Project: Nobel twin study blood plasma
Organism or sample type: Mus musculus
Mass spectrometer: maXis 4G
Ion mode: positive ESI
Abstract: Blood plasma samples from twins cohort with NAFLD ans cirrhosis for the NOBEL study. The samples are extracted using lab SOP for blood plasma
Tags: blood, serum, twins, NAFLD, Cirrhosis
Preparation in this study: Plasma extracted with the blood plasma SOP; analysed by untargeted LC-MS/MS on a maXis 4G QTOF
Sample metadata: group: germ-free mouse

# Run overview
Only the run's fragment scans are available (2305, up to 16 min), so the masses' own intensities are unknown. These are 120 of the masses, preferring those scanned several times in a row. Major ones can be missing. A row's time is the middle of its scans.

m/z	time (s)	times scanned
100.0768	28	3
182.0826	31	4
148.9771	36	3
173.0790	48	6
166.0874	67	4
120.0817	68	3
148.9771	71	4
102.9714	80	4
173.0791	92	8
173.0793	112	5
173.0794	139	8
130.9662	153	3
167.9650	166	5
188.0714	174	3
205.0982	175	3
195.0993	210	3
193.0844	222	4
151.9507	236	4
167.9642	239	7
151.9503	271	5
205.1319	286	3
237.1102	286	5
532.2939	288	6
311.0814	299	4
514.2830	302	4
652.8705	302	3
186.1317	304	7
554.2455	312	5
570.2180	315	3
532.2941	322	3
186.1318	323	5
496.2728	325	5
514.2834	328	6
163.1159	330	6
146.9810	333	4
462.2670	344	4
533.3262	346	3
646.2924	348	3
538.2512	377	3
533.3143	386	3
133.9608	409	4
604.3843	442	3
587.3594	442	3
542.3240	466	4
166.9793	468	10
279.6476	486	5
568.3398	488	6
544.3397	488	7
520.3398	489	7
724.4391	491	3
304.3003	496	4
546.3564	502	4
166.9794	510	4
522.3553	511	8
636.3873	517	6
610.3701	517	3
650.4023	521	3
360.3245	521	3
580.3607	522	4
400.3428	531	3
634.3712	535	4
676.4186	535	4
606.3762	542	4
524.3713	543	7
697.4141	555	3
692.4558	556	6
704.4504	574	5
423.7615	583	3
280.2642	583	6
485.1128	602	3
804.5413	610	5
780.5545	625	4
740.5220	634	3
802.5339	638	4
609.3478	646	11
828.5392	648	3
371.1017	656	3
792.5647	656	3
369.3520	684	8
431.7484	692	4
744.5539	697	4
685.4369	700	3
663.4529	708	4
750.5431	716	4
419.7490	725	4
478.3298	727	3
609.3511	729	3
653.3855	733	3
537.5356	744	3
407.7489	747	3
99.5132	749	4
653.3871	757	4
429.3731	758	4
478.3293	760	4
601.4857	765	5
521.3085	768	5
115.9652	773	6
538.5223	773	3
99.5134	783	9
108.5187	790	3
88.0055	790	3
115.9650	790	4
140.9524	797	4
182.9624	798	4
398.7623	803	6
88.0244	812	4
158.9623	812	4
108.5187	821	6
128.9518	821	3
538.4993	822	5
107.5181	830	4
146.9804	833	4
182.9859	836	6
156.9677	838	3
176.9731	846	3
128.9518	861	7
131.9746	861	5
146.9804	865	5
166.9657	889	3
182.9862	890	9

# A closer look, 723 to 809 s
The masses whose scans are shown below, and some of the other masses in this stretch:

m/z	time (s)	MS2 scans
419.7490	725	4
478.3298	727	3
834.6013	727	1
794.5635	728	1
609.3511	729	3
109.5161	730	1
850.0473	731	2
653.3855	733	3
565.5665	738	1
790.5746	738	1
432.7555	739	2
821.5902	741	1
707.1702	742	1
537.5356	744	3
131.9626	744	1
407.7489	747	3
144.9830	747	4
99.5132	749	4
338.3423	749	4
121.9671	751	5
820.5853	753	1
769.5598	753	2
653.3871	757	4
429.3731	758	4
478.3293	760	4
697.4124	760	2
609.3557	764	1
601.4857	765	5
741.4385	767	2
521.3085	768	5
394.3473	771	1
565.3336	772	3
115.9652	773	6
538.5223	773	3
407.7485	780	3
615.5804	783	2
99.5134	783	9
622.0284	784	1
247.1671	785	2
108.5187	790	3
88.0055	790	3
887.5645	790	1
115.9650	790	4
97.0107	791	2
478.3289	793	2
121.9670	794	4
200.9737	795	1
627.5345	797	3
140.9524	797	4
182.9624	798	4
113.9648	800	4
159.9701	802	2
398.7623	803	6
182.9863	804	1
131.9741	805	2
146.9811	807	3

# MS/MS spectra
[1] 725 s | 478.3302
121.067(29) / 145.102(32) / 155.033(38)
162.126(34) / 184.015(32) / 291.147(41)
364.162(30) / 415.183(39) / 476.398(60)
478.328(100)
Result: Best ion formula, uncertain: C24H49NO6P+. This scan alone may not settle the call.

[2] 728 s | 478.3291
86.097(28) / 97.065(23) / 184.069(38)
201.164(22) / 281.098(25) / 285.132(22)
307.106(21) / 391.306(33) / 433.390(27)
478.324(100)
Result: Unassigned.

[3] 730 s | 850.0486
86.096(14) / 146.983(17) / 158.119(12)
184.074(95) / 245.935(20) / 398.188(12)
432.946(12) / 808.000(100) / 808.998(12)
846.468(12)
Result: Precursor loses C3H6 to 808.000.

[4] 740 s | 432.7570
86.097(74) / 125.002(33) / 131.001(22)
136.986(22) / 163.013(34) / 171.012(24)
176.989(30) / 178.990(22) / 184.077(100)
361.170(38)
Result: Unassigned.

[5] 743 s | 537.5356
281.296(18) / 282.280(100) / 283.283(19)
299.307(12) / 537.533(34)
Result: [M+H]+ of C34H68N2O2; a weak lead is N-[2-(hexadecanoylamino)ethyl]hexadecanamide, CCCCCCCCCCCCCCCC(=O)NCCNC(=O)CCCCCCCCCCCCCCC or something close to it. Estimated probability 0.68. Likely class: Fatty Acyls.
Annotated peaks: m/z 281.296 C18H37N2+; m/z 282.280 C18H36NO+; m/z 299.307 C18H39N2O+; m/z 537.533 C34H69N2O2+ (precursor)

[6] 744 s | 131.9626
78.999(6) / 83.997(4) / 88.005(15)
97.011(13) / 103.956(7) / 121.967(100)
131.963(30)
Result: Reads as inorganic or metal-containing ion. Estimated probability 0.80.

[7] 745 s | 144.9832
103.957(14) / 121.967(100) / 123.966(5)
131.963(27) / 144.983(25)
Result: Best ion formula, uncertain: C5H2N2NaS+. This scan alone may not settle the call. Much of the strong signal is not assigned to this ion.

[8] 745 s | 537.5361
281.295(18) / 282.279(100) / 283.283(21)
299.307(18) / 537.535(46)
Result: [M+H]+ of C34H68N2O2; a weak lead is N-[2-(hexadecanoylamino)ethyl]hexadecanamide, CCCCCCCCCCCCCCCC(=O)NCCNC(=O)CCCCCCCCCCCCCCC or something close to it. Estimated probability 0.68. Likely class: Fatty Acyls.
Annotated peaks: m/z 281.295 C18H37N2+; m/z 282.279 C18H36NO+; m/z 299.307 C18H39N2O+; m/z 537.535 C34H69N2O2+ (precursor)

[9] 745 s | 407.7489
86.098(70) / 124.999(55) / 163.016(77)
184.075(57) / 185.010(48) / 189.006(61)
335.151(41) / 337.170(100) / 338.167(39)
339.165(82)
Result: Not annotated.

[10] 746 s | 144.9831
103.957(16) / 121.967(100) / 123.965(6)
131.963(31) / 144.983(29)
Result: Best ion formula, uncertain: C5H2N2NaS+. This scan alone may not settle the call. Much of the strong signal is not assigned to this ion.

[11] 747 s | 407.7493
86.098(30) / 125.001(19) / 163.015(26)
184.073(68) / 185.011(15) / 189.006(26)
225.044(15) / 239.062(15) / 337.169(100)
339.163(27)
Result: No annotation.

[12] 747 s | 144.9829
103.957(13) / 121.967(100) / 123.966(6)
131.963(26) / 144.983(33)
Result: Best ion formula, uncertain: C5H2N2NaS+. This scan alone may not settle the call. Much of the strong signal is not assigned to this ion.

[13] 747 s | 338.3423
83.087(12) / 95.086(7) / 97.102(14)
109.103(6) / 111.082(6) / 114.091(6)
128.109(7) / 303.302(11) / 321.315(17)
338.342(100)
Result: Probably FA 22:1 amide, C22H43NO, as [M+H]+.

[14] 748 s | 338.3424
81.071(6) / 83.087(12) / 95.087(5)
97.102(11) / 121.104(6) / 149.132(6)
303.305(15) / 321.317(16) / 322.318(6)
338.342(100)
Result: Ion formula C22H44NO+; adduct and structure open. This scan alone may not settle the call.

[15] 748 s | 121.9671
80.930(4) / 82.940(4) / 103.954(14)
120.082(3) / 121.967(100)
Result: Reads as inorganic or metal-containing ion. Estimated probability 0.65.

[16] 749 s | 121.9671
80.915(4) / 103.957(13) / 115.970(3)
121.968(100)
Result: Reads as inorganic or metal-containing ion. This scan alone may not settle the call. Estimated probability 0.77.

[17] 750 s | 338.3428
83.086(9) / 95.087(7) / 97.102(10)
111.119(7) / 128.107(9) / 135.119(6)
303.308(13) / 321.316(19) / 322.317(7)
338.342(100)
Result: Ion formula C22H44NO+; adduct and structure open. This scan alone may not settle the call.

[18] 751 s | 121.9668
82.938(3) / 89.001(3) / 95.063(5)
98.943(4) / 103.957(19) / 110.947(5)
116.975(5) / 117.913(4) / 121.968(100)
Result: Reads as inorganic or metal-containing ion. Estimated probability 0.65.

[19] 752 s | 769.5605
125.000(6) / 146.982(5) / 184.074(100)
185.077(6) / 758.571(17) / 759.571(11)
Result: A weak lead: SM 36:1;O2, C41H83N2O6P, [M+K]+. This ion alone may not settle the call. Estimated probability 0.55.

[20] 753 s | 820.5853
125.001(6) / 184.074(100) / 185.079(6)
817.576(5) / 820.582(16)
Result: Ion formula C47H83NO8P+; adduct and structure open. Estimated probability 0.95. Likely class: Glycerophospholipids. This scan alone may not settle the call.
Annotated peaks: m/z 184.074 C5H15NO4P+; m/z 820.582 C47H83NO8P+ (precursor)

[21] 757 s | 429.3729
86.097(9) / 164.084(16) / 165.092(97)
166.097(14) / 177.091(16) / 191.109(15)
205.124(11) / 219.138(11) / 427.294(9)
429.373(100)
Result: Ion formula C29H49O2+; adduct and structure open.

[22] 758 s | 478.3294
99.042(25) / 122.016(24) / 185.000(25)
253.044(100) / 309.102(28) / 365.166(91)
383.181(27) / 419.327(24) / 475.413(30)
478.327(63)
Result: Best ion formula, uncertain: C24H49NO6P+. This scan alone may not settle the call.

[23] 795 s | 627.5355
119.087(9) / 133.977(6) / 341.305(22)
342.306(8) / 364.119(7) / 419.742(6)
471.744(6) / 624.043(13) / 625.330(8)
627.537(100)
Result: Best ion formula, uncertain: C41H71O4+. This scan alone may not settle the call.

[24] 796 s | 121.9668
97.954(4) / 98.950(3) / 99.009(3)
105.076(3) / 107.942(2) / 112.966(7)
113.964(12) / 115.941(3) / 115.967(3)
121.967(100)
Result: Reads as inorganic or metal-containing ion. Estimated probability 0.65.

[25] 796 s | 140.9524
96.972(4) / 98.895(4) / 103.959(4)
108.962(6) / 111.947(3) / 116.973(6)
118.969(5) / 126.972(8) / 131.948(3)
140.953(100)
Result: Reads as inorganic or metal-containing ion. Estimated probability 0.65.

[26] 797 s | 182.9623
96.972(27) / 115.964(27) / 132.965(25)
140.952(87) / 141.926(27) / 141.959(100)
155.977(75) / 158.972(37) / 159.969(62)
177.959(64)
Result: Reads as inorganic or metal-containing ion. This scan alone may not settle the call. Estimated probability 0.78.

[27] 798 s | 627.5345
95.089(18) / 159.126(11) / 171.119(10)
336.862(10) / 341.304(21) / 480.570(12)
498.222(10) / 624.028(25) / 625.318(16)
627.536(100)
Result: Best ion formula, uncertain: C41H71O4+. This scan alone may not settle the call.

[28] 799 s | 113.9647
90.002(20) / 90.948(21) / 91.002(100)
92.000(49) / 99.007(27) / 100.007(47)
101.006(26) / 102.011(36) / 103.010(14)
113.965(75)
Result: Probably not a sample metabolite as such: iron adduct ion, FeC2H4NO+. This scan alone may not settle the call. Estimated probability 0.86.

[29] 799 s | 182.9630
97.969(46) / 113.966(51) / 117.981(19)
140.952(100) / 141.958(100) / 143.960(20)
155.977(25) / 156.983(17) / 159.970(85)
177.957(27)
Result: Reads as inorganic or metal-containing ion. Estimated probability 0.80.

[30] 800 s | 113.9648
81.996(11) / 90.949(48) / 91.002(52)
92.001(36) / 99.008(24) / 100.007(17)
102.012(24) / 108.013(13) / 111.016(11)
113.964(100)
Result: Not annotated.

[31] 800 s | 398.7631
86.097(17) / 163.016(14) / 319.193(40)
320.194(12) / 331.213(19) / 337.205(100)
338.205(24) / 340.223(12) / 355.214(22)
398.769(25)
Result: Unassigned.

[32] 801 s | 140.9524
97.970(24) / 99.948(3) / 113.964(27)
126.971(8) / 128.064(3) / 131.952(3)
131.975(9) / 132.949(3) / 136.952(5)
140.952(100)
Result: Reads as inorganic or metal-containing ion. Estimated probability 0.65.

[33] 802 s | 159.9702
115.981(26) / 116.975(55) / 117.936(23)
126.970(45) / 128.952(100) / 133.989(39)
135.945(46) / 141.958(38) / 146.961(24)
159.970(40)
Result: Reads as inorganic or metal-containing ion. Estimated probability 0.65.

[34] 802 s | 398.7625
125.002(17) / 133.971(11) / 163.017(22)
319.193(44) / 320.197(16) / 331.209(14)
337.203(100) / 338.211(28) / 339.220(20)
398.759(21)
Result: Not annotated.

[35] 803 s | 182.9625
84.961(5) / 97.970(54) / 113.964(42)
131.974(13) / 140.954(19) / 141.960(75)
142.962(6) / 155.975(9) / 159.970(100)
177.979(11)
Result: Reads as inorganic or metal-containing ion. Estimated probability 0.80.

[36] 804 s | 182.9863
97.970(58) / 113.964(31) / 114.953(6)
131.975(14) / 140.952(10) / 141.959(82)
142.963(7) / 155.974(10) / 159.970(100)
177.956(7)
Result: Reads as inorganic or metal-containing ion. Estimated probability 0.80.

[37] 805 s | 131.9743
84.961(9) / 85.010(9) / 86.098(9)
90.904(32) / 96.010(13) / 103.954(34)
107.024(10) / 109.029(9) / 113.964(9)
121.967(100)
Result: Reads as inorganic or metal-containing ion. Estimated probability 0.65.

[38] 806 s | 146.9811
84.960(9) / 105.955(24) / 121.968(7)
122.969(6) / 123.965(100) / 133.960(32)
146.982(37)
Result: Reads as inorganic or metal-containing ion. Estimated probability 0.80.

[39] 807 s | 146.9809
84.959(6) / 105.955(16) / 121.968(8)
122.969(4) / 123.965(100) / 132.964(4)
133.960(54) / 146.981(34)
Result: Reads as inorganic or metal-containing ion. Estimated probability 0.80.

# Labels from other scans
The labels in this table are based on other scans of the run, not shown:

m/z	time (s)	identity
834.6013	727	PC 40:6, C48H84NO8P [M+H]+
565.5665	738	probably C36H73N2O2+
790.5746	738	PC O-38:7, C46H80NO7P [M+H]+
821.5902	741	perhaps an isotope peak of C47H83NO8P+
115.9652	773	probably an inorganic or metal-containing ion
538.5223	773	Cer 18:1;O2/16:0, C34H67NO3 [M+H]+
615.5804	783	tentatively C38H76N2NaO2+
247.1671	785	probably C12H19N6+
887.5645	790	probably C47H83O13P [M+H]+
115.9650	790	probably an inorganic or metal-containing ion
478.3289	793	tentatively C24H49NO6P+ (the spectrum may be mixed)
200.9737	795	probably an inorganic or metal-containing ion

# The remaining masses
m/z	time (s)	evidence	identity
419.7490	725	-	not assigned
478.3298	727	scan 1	tentatively C24H49NO6P+
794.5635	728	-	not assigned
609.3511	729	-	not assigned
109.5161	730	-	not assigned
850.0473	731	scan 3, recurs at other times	not assigned (perhaps background, or a peak's tail)
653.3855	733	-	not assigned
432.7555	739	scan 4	not assigned
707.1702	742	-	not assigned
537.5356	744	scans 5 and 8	tentatively N-[2-(hexadecanoylamino)ethyl]hexadecanamide or an isomer, C34H68N2O2 [M+H]+, usually a lab contaminant
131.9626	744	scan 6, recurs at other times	probably an inorganic or metal-containing ion (perhaps background, or a peak's tail)
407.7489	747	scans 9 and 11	not assigned
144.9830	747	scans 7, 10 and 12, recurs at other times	tentatively C5H2N2NaS+ (the spectrum may be mixed) (perhaps background, or a peak's tail)
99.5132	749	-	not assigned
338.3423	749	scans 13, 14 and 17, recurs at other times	likely FA 22:1 amide, C22H43NO [M+H]+, usually a lab contaminant (perhaps background, or a peak's tail)
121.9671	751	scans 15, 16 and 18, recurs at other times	probably an inorganic or metal-containing ion (perhaps background, or a peak's tail)
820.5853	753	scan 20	probably C47H83NO8P+
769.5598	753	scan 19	tentatively SM 36:1;O2, C41H83N2O6P [M+K]+
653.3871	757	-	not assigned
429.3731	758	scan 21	probably C29H49O2+
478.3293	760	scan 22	tentatively C24H49NO6P+
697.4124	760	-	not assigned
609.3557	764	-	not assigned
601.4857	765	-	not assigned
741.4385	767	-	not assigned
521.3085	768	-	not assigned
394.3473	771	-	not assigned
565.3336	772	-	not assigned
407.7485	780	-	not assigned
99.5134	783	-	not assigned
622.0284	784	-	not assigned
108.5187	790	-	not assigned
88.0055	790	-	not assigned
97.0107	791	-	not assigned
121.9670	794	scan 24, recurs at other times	probably an inorganic or metal-containing ion (perhaps background, or a peak's tail)
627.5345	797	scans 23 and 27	tentatively C41H71O4+
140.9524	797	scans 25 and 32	probably an inorganic or metal-containing ion
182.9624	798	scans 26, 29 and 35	probably an inorganic or metal-containing ion
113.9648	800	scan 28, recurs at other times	probably an iron adduct ion (perhaps background, or a peak's tail)
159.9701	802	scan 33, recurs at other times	probably an inorganic or metal-containing ion (perhaps background, or a peak's tail)
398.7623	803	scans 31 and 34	not assigned
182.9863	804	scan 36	probably an inorganic or metal-containing ion
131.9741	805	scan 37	probably an inorganic or metal-containing ion
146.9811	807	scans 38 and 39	probably an inorganic or metal-containing ion